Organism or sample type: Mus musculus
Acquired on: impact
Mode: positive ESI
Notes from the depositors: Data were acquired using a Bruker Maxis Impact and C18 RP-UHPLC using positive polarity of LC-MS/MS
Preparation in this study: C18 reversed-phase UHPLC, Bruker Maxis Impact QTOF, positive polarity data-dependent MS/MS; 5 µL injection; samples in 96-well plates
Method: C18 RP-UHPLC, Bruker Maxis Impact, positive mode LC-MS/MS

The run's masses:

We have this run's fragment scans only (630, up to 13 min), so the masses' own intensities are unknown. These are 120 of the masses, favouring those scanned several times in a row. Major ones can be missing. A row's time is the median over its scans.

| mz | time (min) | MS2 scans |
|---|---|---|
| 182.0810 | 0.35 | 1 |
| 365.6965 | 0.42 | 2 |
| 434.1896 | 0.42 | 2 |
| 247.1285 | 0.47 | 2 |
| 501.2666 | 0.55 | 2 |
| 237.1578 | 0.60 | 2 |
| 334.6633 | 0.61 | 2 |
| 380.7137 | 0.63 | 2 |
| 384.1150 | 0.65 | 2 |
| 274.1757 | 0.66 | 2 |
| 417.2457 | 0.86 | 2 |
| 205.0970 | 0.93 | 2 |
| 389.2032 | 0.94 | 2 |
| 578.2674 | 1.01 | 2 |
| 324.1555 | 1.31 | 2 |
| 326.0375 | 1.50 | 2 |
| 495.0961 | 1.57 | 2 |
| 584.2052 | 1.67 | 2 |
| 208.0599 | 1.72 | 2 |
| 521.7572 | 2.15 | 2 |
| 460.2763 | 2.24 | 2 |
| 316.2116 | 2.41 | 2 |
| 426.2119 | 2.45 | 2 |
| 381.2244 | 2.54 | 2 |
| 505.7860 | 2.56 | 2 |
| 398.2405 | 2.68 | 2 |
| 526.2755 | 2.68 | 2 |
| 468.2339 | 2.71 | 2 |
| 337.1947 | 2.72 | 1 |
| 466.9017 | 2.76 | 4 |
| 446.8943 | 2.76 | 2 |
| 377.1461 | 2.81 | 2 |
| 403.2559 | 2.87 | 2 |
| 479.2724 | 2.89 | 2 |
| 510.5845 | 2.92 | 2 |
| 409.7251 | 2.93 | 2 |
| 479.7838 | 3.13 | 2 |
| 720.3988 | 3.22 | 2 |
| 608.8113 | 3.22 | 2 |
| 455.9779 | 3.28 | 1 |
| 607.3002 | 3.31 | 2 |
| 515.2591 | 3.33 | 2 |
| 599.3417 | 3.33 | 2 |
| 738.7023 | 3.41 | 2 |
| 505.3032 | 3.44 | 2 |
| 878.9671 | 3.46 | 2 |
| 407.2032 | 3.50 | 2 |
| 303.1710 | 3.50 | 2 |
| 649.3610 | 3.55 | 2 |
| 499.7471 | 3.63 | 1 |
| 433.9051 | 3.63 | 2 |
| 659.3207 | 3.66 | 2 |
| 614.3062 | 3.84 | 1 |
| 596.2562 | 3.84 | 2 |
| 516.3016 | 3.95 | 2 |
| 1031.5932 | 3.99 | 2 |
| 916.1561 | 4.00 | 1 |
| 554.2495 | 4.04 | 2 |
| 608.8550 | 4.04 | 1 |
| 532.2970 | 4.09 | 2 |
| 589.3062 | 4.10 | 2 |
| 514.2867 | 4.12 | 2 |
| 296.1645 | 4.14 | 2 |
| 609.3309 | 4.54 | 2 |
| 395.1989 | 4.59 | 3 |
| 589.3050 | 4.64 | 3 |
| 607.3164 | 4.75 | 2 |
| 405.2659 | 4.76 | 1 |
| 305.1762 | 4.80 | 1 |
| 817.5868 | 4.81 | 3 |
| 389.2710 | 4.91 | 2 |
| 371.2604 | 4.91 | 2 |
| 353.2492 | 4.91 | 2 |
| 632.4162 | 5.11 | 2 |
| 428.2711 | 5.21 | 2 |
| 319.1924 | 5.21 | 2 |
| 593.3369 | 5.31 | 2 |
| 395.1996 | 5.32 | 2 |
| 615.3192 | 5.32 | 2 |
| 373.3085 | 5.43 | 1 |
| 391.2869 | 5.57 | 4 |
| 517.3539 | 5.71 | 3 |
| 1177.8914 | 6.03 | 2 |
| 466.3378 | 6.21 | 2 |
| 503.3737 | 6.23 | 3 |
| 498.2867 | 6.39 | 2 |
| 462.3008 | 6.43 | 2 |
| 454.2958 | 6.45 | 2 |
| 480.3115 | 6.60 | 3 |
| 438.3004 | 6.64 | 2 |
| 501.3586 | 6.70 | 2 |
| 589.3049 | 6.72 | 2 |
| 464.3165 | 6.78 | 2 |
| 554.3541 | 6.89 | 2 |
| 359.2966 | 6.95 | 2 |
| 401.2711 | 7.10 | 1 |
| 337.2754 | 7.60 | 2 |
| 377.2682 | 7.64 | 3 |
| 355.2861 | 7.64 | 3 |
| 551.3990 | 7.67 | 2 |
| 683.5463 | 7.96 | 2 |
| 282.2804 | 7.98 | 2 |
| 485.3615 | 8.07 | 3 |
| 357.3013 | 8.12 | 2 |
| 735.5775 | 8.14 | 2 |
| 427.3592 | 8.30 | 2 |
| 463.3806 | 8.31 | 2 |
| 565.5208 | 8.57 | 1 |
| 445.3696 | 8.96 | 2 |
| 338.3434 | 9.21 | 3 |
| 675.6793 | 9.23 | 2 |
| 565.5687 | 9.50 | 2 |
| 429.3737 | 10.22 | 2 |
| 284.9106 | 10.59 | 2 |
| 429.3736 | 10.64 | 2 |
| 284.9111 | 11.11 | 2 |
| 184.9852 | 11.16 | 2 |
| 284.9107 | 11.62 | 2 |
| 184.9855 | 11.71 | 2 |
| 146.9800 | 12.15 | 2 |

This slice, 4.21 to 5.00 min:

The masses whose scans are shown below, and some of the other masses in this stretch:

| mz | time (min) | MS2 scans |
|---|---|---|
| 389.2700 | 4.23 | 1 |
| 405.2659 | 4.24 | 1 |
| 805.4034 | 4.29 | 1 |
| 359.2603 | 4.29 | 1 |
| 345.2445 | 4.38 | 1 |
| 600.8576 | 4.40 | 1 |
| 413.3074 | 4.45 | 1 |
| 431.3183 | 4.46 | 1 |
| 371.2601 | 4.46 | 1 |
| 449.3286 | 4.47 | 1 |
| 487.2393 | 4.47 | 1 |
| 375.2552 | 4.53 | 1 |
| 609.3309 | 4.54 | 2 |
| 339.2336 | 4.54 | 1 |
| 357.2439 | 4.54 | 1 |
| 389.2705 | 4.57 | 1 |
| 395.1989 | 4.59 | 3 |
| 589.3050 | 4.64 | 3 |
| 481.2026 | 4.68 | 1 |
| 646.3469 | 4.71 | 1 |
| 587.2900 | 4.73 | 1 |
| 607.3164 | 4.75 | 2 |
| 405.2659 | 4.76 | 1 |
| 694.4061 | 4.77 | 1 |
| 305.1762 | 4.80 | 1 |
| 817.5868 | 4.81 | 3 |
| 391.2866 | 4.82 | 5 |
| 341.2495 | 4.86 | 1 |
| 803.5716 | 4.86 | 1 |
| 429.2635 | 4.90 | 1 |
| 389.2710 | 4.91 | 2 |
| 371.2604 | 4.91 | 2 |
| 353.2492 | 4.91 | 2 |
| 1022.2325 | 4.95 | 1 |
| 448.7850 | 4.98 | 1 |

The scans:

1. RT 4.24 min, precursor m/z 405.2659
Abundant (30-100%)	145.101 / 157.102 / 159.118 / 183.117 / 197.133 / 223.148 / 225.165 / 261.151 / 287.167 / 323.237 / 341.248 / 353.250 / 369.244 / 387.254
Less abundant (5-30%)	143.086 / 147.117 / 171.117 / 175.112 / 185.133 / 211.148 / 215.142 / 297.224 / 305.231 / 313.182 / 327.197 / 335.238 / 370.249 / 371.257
The ion is C24H37O5+. Confidence 0.99. Class: Steroids and steroid derivatives.
Candidates, with the chance of each:
  CC(CCC(=O)O)C1CCC2C3C(O)CC4CC(O)CC(OO)C4(C)C3CC(O)C12C as [M+H-2H2O]+ 0.06
  CC(CC(O)C(=O)O)C1CCC2C3C(O)CC4CC(O)CC(O)C4(C)C3CC(O)C12C as [M+H-2H2O]+ (in silico) 0.05
  7beta-hydroxy-3,12-dioxo-5beta-cholan-24-oate, CC(CCC(=O)O)C1CCC2C3C(O)CC4CC(=O)CCC4(C)C3CC(=O)C12C as [M+H]+ 0.04
  CC(CC(O)C(=O)O)C1CCC2C3C(O)C(O)C4CC(O)CCC4(C)C3CC(O)C12C as [M+H-2H2O]+ (in silico) 0.03
  something else 0.82
Peaks:
  143.086 C11H11+
  145.101 C11H13+
  147.117 C11H15+
  157.102 C12H13+
  159.118 C12H15+
  171.117 C13H15+
  175.112 C12H15O+
  183.117 C14H15+
  185.133 C14H17+
  197.133 C15H17+
  211.148 C16H19+
  225.165 C17H21+
  261.151 C16H21O3+
  297.224 C21H29O+
  323.237 C23H31O+
  327.197 C21H27O3+
  341.248 C23H33O2+ (loss of CH2O2 + H2O)
  369.244 C24H33O3+ (loss of 2 H2O)
  387.254 C24H35O4+ (loss of H2O)

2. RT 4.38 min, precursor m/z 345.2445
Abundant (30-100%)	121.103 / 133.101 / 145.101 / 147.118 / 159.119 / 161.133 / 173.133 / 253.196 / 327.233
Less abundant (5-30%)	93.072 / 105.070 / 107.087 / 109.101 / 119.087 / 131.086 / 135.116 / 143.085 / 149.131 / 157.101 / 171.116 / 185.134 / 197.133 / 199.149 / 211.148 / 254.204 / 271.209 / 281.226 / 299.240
The ion is C22H33O3+. Confidence 1.00.
Candidates, with the chance of each:
  Dinorhyocholic acid, CC(C(=O)O)C1CCC2C3C(O)C(O)C4CC(O)CCC4(C)C3CCC12C as [M+H-2H2O]+ 0.17
  CC1C(=O)OC2CC3C4CCC5CC6OC6CC5(C)C4CCC3(C)C21 as [M+H]+ 0.09
  CC1C(=O)OC2CC3C4CCC5CC(O)C(O)CC5(C)C4CCC3(C)C21 as [M+H-H2O]+ 0.07
  CC(C(=O)O)C1CCC2C3CC(=O)C45CC4CCC5(C)C3CCC12C as [M+H]+ 0.04
  CC1C(=O)OC2CC3C4CCC5CC(=O)CCC5(C)C4CCC3(C)C21 as [M+H]+ 0.04
  something else 0.59
Peaks:
  105.070 C8H9+
  107.087 C8H11+
  109.101 C8H13+
  119.087 C9H11+
  131.086 C10H11+
  133.101 C10H13+
  135.116 C10H15+
  143.085 C11H11+
  145.101 C11H13+
  147.118 C11H15+
  157.101 C12H13+
  161.133 C12H17+
  173.133 C13H17+
  185.134 C14H17+
  197.133 C15H17+
  199.149 C15H19+
  211.148 C16H19+
  253.196 C19H25+ (loss of C3H8O3)
  254.204 C19H26+•
  281.226 C21H29+ (loss of CH2O2 + H2O)
  299.240 C21H31O+ (loss of CH2O2)
  327.233 C22H31O2+ (loss of H2O)

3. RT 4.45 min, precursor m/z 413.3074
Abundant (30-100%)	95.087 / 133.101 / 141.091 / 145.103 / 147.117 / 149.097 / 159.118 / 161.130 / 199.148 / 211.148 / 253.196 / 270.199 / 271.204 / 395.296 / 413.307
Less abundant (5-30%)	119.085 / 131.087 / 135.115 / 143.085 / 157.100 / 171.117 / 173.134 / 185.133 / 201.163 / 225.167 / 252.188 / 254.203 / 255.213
The ion is C27H41O3+. May be an in-source fragment. Confidence 1.00.
Peaks:
  95.087 C7H11+
  119.085 C9H11+
  131.087 C10H11+
  133.101 C10H13+
  141.091 C8H13O2+
  143.085 C11H11+
  145.103 C11H13+
  147.117 C11H15+
  149.097 C10H13O+
  159.118 C12H15+
  171.117 C13H15+
  185.133 C14H17+
  199.148 C15H19+
  201.163 C15H21+
  211.148 C16H19+
  252.188 C19H24+•
  253.196 C19H25+
  254.203 C19H26+•
  255.213 C19H27+
  270.199 C19H26O+•
  395.296 C27H39O2+ (loss of H2O)
  413.307 C27H41O3+ precursor

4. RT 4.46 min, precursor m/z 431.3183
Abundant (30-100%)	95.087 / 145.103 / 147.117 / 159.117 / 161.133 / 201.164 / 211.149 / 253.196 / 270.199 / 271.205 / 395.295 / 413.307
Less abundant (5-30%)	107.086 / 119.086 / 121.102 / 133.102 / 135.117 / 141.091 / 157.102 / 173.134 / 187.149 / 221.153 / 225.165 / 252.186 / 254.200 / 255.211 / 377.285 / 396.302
The ion is C27H43O4+. Confidence 1.00. Class: Steroids and steroid derivatives.
Peaks:
  95.087 C7H11+
  107.086 C8H11+
  119.086 C9H11+
  121.102 C9H13+
  133.102 C10H13+
  135.117 C10H15+
  141.091 C8H13O2+
  147.117 C11H15+
  157.102 C12H13+
  159.117 C12H15+
  161.133 C12H17+
  173.134 C13H17+
  187.149 C14H19+
  201.164 C15H21+
  211.149 C16H19+
  221.153 C14H21O2+
  225.165 C17H21+
  253.196 C19H25+
  255.211 C19H27+
  270.199 C19H26O+•
  271.205 C19H27O+
  377.285 C27H37O+ (loss of 3 H2O)
  395.295 C27H39O2+ (loss of 2 H2O)
  396.302 C27H40O2+•
  413.307 C27H41O3+ (loss of H2O)

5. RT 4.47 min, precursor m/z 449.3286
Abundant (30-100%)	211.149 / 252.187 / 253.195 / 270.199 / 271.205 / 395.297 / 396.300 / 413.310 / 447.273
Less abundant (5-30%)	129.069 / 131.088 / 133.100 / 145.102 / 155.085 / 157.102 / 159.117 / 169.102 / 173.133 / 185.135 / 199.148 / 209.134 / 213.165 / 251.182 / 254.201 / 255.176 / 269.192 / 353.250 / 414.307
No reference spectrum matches. No formula scored well. Precursor loses 3 H2O to 395.297. Low-mass fragments fit 173.133 C13H17+, 169.102 C13H13+, 159.117 C12H15+, 157.102 C12H13+, 155.085 C12H11+, 145.102 C11H13+.

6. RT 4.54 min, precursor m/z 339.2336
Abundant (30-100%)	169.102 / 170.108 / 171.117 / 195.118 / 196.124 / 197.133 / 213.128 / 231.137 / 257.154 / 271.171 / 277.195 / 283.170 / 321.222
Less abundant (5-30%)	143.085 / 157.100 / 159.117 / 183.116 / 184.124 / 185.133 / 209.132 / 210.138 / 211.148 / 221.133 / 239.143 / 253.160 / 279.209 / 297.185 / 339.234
The ion is C23H31O2+. Confidence 0.93.
Peaks:
  143.085 C11H11+
  159.117 C12H15+
  169.102 C13H13+
  170.108 C13H14+•
  171.117 C13H15+
  185.133 C14H17+
  195.118 C15H15+
  196.124 C15H16+•
  197.133 C15H17+
  209.132 C16H17+
  211.148 C16H19+
  213.128 C15H17O+
  221.133 C17H17+
  231.137 C15H19O2+
  239.143 C17H19O+
  253.160 C18H21O+ (loss of C5H10O)
  257.154 C17H21O2+ (loss of C6H10)
  271.171 C18H23O2+ (loss of C5H8)
  277.195 C21H25+ (loss of C2H6O2)
  283.170 C19H23O2+ (loss of C4H8)
  297.185 C20H25O2+ (loss of C3H6)
  321.222 C23H29O+ (loss of H2O)
  339.234 C23H31O2+ precursor

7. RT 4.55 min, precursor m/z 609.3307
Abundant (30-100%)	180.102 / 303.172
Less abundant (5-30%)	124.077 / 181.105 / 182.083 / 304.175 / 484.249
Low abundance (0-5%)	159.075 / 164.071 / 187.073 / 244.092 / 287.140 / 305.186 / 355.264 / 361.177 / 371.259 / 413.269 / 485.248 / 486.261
C33H45N4O7+; most likely C33H44N4O7 as [M+H]+. No structure assigned. Confidence 0.85. Class: Tetrapyrroles and derivatives.
Peaks:
  164.071 C9H10NO2+
  180.102 C10H14NO2+
  182.083 C9H12NO3+
  303.172 C17H23N2O3+
  361.177 C19H25N2O5+
  485.248 C30H33N2O4+
  486.261 C26H36N3O6+

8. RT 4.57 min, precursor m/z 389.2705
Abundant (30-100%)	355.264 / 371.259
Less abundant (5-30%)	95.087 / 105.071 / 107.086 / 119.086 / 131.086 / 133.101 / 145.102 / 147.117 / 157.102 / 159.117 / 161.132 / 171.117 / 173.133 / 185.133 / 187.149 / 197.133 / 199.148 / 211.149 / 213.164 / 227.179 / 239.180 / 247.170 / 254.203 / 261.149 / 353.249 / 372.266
[M+H-2H2O]+ of C24H40O6; a weak lead is 2b-Hydroxycholate, CC(CCC(=O)O)C1CCC2C3C(O)CC4CC(O)C(O)CC4(C)C3CC(O)C12C or something close to it. Confidence 0.65. Class: Steroids and steroid derivatives.
Peaks:
  105.071 C8H9+
  107.086 C8H11+
  119.086 C9H11+
  131.086 C10H11+
  133.101 C10H13+
  145.102 C11H13+
  147.117 C11H15+
  157.102 C12H13+
  159.117 C12H15+
  161.132 C12H17+
  171.117 C13H15+
  173.133 C13H17+
  185.133 C14H17+
  187.149 C14H19+
  197.133 C15H17+
  199.148 C15H19+
  211.149 C16H19+
  213.164 C16H21+
  227.179 C17H23+
  239.180 C18H23+
  247.170 C16H23O2+
  254.203 C19H26+•
  261.149 C16H21O3+
  353.249 C24H33O2+ (loss of 2 H2O)
  371.259 C24H35O3+ (loss of H2O)

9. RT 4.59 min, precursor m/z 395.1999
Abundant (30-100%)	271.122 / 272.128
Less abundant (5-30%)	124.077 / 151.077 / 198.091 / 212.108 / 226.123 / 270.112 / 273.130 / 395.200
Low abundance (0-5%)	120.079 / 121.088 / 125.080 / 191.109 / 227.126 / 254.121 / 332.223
Tentative composition C23H32KO3+. Another ion of the same compound would help confirm this. Some main peaks are unassigned, so the spectrum may be mixed.

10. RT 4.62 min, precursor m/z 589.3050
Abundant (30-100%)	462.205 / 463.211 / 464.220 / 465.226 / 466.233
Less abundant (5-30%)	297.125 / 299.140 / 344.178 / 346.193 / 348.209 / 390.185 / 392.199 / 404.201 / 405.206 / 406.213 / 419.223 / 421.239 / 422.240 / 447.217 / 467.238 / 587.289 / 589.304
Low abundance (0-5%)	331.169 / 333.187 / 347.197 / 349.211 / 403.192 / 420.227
C33H41N4O6+; most likely C33H40N4O6 as [M+H]+. No structure assigned. Confidence 0.84. Class: Tetrapyrroles and derivatives.
Candidates for C33H40N4O6 [M+H]+, with the chance of each:
  CC=C1C(=CC2=NC(=Cc3[nH]c(CC4NC(=O)C(CC)=C4C)c(C)c3CCC(=O)O)C(CCC(=O)O)=C2C)NC(=O)C1C (in silico) 0.13
  something else 0.87
Peaks:
  297.125 C17H17N2O3+
  299.140 C17H19N2O3+
  331.169 C23H23O2+
  333.187 C23H25O2+
  346.193 C22H24N3O+
  348.209 C22H26N3O+
  390.185 C23H24N3O3+
  392.199 C23H26N3O3+
  403.192 C26H27O4+
  404.201 C24H26N3O3+
  406.213 C24H28N3O3+
  419.223 C27H31O4+
  447.217 C28H31O5+
  463.211 C28H31O6+
  465.226 C28H33O6+
  466.233 C26H32N3O5+
  589.304 C33H41N4O6+ precursor

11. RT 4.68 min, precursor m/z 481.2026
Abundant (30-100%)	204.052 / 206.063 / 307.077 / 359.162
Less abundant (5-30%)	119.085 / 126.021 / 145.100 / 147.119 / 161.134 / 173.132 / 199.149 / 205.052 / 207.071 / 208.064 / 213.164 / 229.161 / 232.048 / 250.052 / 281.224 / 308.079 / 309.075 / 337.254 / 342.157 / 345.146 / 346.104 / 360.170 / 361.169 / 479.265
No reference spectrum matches. Tentative formulas, best first: C23H33N2O7S+, score 0.08.

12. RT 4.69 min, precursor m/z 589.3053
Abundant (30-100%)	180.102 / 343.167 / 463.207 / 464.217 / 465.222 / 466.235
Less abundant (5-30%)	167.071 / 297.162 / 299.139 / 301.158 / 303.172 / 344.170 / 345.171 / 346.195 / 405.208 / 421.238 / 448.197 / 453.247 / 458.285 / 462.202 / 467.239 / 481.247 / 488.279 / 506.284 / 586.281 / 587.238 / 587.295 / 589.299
C33H41N4O6+; most likely C33H40N4O6 as [M+H]+. No structure assigned. Confidence 0.93. Class: Tetrapyrroles and derivatives.
Candidates for C33H40N4O6 [M+H]+, with the chance of each:
  C=CC1=C(C)C(CC2=NC(=Cc3[nH]c(CC4NC(=O)C(C)=C4CC)c(C)c3CCC(=O)O)C(CCC(=O)O)=C2C)NC1=O 0.50
  something else 0.50
Peaks:
  167.071 C9H11O3+
  180.102 C10H14NO2+
  297.162 C18H21N2O2+
  299.139 C17H19N2O3+
  303.172 C17H23N2O3+
  343.167 C19H23N2O4+
  405.208 C26H29O4+
  453.247 C31H33O3+
  462.202 C26H28N3O5+
  464.217 C26H30N3O5+
  466.235 C26H32N3O5+

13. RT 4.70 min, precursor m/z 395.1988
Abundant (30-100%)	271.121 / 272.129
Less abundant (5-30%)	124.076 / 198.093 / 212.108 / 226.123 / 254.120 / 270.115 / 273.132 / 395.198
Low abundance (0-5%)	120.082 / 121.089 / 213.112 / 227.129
Tentative composition C23H27N2O4+. Confidence 0.81.
Peaks:
  124.076 C7H10NO+
  198.093 C13H12NO+
  212.108 C14H14NO+
  226.123 C15H16NO+
  254.120 C16H16NO2+
  270.115 C16H16NO3+
  271.121 C16H17NO3+•
  272.129 C16H18NO3+
  395.198 C23H27N2O4+ precursor

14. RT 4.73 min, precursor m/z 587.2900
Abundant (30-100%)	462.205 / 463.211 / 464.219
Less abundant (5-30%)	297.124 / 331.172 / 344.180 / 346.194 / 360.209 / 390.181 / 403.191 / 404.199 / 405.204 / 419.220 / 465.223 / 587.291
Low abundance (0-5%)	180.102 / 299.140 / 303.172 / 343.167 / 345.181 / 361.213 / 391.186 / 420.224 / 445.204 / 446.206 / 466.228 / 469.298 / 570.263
C33H39N4O6+; most likely C33H38N4O6 as [M+H]+. No structure assigned. Confidence 0.91.
Candidates for C33H38N4O6 [M+H]+, with the chance of each:
  C=CC1=C(C)C(=O)NC1=CC1=NC(=Cc2[nH]c(CC3NC(=O)C(CC)=C3C)c(C)c2CCC(=O)O)C(CCC(=O)O)=C1C (in silico) 0.12
  something else 0.88
Peaks:
  297.124 C17H17N2O3+
  299.140 C17H19N2O3+
  331.172 C23H23O2+
  344.180 C24H24O2+•
  360.209 C23H26N3O+
  390.181 C23H24N3O3+
  403.191 C26H27O4+
  445.204 C28H29O5+
  463.211 C28H31O6+
  464.219 C26H30N3O5+
  587.291 C33H39N4O6+ precursor

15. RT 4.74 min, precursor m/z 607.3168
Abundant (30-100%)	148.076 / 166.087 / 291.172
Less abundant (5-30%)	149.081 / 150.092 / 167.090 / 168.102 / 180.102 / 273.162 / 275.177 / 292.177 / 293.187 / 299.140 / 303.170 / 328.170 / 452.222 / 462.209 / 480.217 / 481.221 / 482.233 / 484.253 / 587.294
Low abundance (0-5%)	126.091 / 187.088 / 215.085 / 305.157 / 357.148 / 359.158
Tentative composition C33H43N4O7+. Confidence 0.88. Class: Tetrapyrroles and derivatives.
Peaks:
  126.091 C7H12NO+
  148.076 C9H10NO+
  150.092 C9H12NO+
  166.087 C9H12NO2+
  168.102 C9H14NO2+
  180.102 C10H14NO2+
  187.088 C11H11N2O+
  215.085 C17H11+
  273.162 C16H21N2O2+
  275.177 C16H23N2O2+
  291.172 C16H23N2O3+
  293.187 C16H25N2O3+
  299.140 C17H19N2O3+
  303.170 C17H23N2O3+
  328.170 C23H22NO+
  357.148 C24H21O3+
  462.209 C31H28NO3+

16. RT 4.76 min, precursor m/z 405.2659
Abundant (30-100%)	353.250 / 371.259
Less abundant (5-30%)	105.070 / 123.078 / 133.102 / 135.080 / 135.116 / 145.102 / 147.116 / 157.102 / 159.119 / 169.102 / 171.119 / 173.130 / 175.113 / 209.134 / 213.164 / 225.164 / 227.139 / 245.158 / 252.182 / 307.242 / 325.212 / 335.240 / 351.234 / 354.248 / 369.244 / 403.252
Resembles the [M+H-2H2O]+ spectrum of 3alpha,6beta,7beta,12alpha-Tetrahydroxy-5beta-cholan-24-oic Acid (CC(CCC(=O)O)C1CCC2C3C(O)C(O)C4CC(O)CCC4(C)C3CC(O)C12C, m/z 389.2686); the precursor differs by +O. Ion formula C24H37O5+. Treat the relationship as a lead only.
Peaks:
  105.070 C8H9+
  133.102 C10H13+
  145.102 C11H13+
  147.116 C11H15+
  157.102 C12H13+
  169.102 C13H13+
  175.113 C12H15O+
  209.134 C16H17+
  213.164 C16H21+
  225.164 C17H21+
  307.242 C23H31+
  351.234 C24H31O2+ (loss of 3 H2O)
  369.244 C24H33O3+ (loss of 2 H2O)

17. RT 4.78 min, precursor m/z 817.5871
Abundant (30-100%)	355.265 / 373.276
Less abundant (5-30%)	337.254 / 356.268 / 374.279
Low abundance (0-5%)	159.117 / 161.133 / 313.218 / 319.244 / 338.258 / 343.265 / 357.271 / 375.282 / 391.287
The ion is C48H81O10+. Confidence 1.00. Class: Steroids and steroid derivatives.
Peaks:
  337.254 C24H33O+
  355.265 C24H35O2+
  373.276 C24H37O3+

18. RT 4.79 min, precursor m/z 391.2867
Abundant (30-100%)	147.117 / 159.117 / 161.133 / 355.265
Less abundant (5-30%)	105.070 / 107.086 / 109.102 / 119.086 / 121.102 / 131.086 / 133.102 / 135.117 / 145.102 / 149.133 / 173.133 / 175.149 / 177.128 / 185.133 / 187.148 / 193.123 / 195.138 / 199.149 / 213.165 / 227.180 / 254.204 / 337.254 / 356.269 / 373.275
C24H39O4+; most likely C24H38O4 as [M+H]+. No structure assigned. Confidence 0.81. Class: Steroids and steroid derivatives.
Candidates, with the chance of each:
  CC(CCC(=O)O)C1CCC2C3CC(=O)C4CC(O)CCC4(C)C3CCC12C as [M+H]+ 0.16
  3beta,7beta-Dihydroxychol-5-en-24-oic Acid, CC(CCC(=O)O)C1CCC2C3C(O)C=C4CC(O)CCC4(C)C3CCC12C as [M+H]+ 0.06
  Muricholic acid, CC(CCC(=O)O)C1CCC2C3C(O)C(O)C4CC(O)CCC4(C)C3CCC12C as [M+H-H2O]+ 0.04
  12alpha-hydroxy-3-oxo-5beta-cholan-24-oate, CC(CCC(=O)O)C1CCC2C3CCC4CC(=O)CCC4(C)C3CC(O)C12C as [M+H]+ 0.04
  something else 0.70
Peaks:
  105.070 C8H9+
  107.086 C8H11+
  109.102 C8H13+
  119.086 C9H11+
  121.102 C9H13+
  131.086 C10H11+
  133.102 C10H13+
  135.117 C10H15+
  145.102 C11H13+
  147.117 C11H15+
  149.133 C11H17+
  159.117 C12H15+
  161.133 C12H17+
  173.133 C13H17+
  175.149 C13H19+
  177.128 C12H17O+
  185.133 C14H17+
  187.148 C14H19+
  193.123 C12H17O2+
  195.138 C12H19O2+
  199.149 C15H19+
  213.165 C16H21+
  227.180 C17H23+
  337.254 C24H33O+ (loss of 3 H2O)
  355.265 C24H35O2+ (loss of 2 H2O)
  373.275 C24H37O3+ (loss of H2O)

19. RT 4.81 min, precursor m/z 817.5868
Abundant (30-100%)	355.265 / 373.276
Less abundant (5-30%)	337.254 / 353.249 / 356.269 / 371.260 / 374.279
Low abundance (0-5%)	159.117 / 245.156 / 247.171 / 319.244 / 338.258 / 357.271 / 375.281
The ion is C48H81O10+. Confidence 1.00. Class: Steroids and steroid derivatives.
Peaks:
  337.254 C24H33O+
  353.249 C24H33O2+
  355.265 C24H35O2+
  371.260 C24H35O3+
  373.276 C24H37O3+

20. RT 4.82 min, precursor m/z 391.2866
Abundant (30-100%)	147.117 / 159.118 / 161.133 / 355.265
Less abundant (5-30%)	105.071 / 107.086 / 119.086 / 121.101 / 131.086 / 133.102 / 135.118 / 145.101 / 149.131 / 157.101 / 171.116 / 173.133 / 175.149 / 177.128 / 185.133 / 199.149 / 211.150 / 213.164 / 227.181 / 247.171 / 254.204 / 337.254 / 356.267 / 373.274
C24H39O4+; most likely C24H38O4 as [M+H]+. No structure assigned. Confidence 0.81. Class: Steroids and steroid derivatives.
Candidates, with the chance of each:
  CC(CCC(=O)O)C1CCC2C3CC(=O)C4CC(O)CCC4(C)C3CCC12C as [M+H]+ 0.16
  3beta,7beta-Dihydroxychol-5-en-24-oic Acid, CC(CCC(=O)O)C1CCC2C3C(O)C=C4CC(O)CCC4(C)C3CCC12C as [M+H]+ 0.06
  Muricholic acid, CC(CCC(=O)O)C1CCC2C3C(O)C(O)C4CC(O)CCC4(C)C3CCC12C as [M+H-H2O]+ 0.04
  12alpha-hydroxy-3-oxo-5beta-cholan-24-oate, CC(CCC(=O)O)C1CCC2C3CCC4CC(=O)CCC4(C)C3CC(O)C12C as [M+H]+ 0.04
  something else 0.70
Peaks:
  105.071 C8H9+
  107.086 C8H11+
  119.086 C9H11+
  121.101 C9H13+
  131.086 C10H11+
  133.102 C10H13+
  135.118 C10H15+
  145.101 C11H13+
  147.117 C11H15+
  157.101 C12H13+
  159.118 C12H15+
  161.133 C12H17+
  171.116 C13H15+
  173.133 C13H17+
  175.149 C13H19+
  177.128 C12H17O+
  185.133 C14H17+
  199.149 C15H19+
  211.150 C16H19+
  213.164 C16H21+
  227.181 C17H23+
  247.171 C16H23O2+
  254.204 C19H26+•
  337.254 C24H33O+ (loss of 3 H2O)
  355.265 C24H35O2+ (loss of 2 H2O)
  373.274 C24H37O3+ (loss of H2O)

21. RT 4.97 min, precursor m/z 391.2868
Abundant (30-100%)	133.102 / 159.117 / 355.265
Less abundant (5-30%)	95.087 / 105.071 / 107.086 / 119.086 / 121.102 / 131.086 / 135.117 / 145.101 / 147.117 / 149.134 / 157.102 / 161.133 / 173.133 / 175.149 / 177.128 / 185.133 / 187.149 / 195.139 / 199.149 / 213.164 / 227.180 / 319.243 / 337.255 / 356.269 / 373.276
The ion is C24H39O4+. Confidence 1.00.
Peaks:
  95.087 C7H11+
  105.071 C8H9+
  107.086 C8H11+
  119.086 C9H11+
  121.102 C9H13+
  131.086 C10H11+
  133.102 C10H13+
  135.117 C10H15+
  145.101 C11H13+
  147.117 C11H15+
  149.134 C11H17+
  157.102 C12H13+
  159.117 C12H15+
  161.133 C12H17+
  173.133 C13H17+
  175.149 C13H19+
  177.128 C12H17O+
  185.133 C14H17+
  187.149 C14H19+
  195.139 C12H19O2+
  199.149 C15H19+
  213.164 C16H21+
  227.180 C17H23+
  319.243 C24H31+
  337.255 C24H33O+ (loss of 3 H2O)
  355.265 C24H35O2+ (loss of 2 H2O)
  373.276 C24H37O3+ (loss of H2O)

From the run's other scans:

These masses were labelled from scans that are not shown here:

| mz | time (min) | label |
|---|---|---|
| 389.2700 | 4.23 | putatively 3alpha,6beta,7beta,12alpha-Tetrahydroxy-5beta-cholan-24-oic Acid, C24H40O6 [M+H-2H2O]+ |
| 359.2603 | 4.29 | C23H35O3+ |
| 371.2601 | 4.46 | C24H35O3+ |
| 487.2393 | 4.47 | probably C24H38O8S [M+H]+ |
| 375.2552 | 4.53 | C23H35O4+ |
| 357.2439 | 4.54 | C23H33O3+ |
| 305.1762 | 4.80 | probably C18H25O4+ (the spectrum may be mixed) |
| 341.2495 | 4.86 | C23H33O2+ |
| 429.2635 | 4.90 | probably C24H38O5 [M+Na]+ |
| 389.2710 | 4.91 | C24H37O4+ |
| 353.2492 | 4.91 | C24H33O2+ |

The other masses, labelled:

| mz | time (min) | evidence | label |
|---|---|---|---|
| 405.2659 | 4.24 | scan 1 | C24H37O5+ |
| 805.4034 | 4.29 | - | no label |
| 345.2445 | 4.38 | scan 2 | C22H33O3+ |
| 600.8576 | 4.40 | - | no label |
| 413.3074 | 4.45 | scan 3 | C27H41O3+ |
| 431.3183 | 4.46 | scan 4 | C27H43O4+ |
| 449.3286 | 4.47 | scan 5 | no label |
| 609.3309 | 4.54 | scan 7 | probably C33H44N4O7 [M+H]+ |
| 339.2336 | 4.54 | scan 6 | C23H31O2+ |
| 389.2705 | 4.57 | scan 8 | tentatively 2b-Hydroxycholate or an isomer, C24H40O6 [M+H-2H2O]+ |
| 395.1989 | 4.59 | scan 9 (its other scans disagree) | tentatively C23H32KO3+ (the spectrum may be mixed) |
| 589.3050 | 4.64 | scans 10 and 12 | probably C33H40N4O6 [M+H]+ |
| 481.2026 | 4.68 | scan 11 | no label |
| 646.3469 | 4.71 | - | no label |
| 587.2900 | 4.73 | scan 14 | probably C33H38N4O6 [M+H]+ |
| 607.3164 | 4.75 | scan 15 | tentatively C33H43N4O7+ |
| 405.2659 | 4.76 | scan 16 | C24H37O5+ |
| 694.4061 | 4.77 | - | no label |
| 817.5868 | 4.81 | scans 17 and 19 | C48H81O10+ |
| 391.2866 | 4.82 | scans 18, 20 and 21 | probably C24H38O4 [M+H]+ |
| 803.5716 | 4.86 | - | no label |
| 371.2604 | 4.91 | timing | probably [M+H-2H2O]+ of the molecule that gives 429.2635 (C24H38O5) |
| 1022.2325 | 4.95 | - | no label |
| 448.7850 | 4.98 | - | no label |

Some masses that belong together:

- At 4.90 min, 2 masses probably come from one molecule, C24H38O5: 429.2635 [M+Na]+ and 371.2604 [M+H-2H2O]+.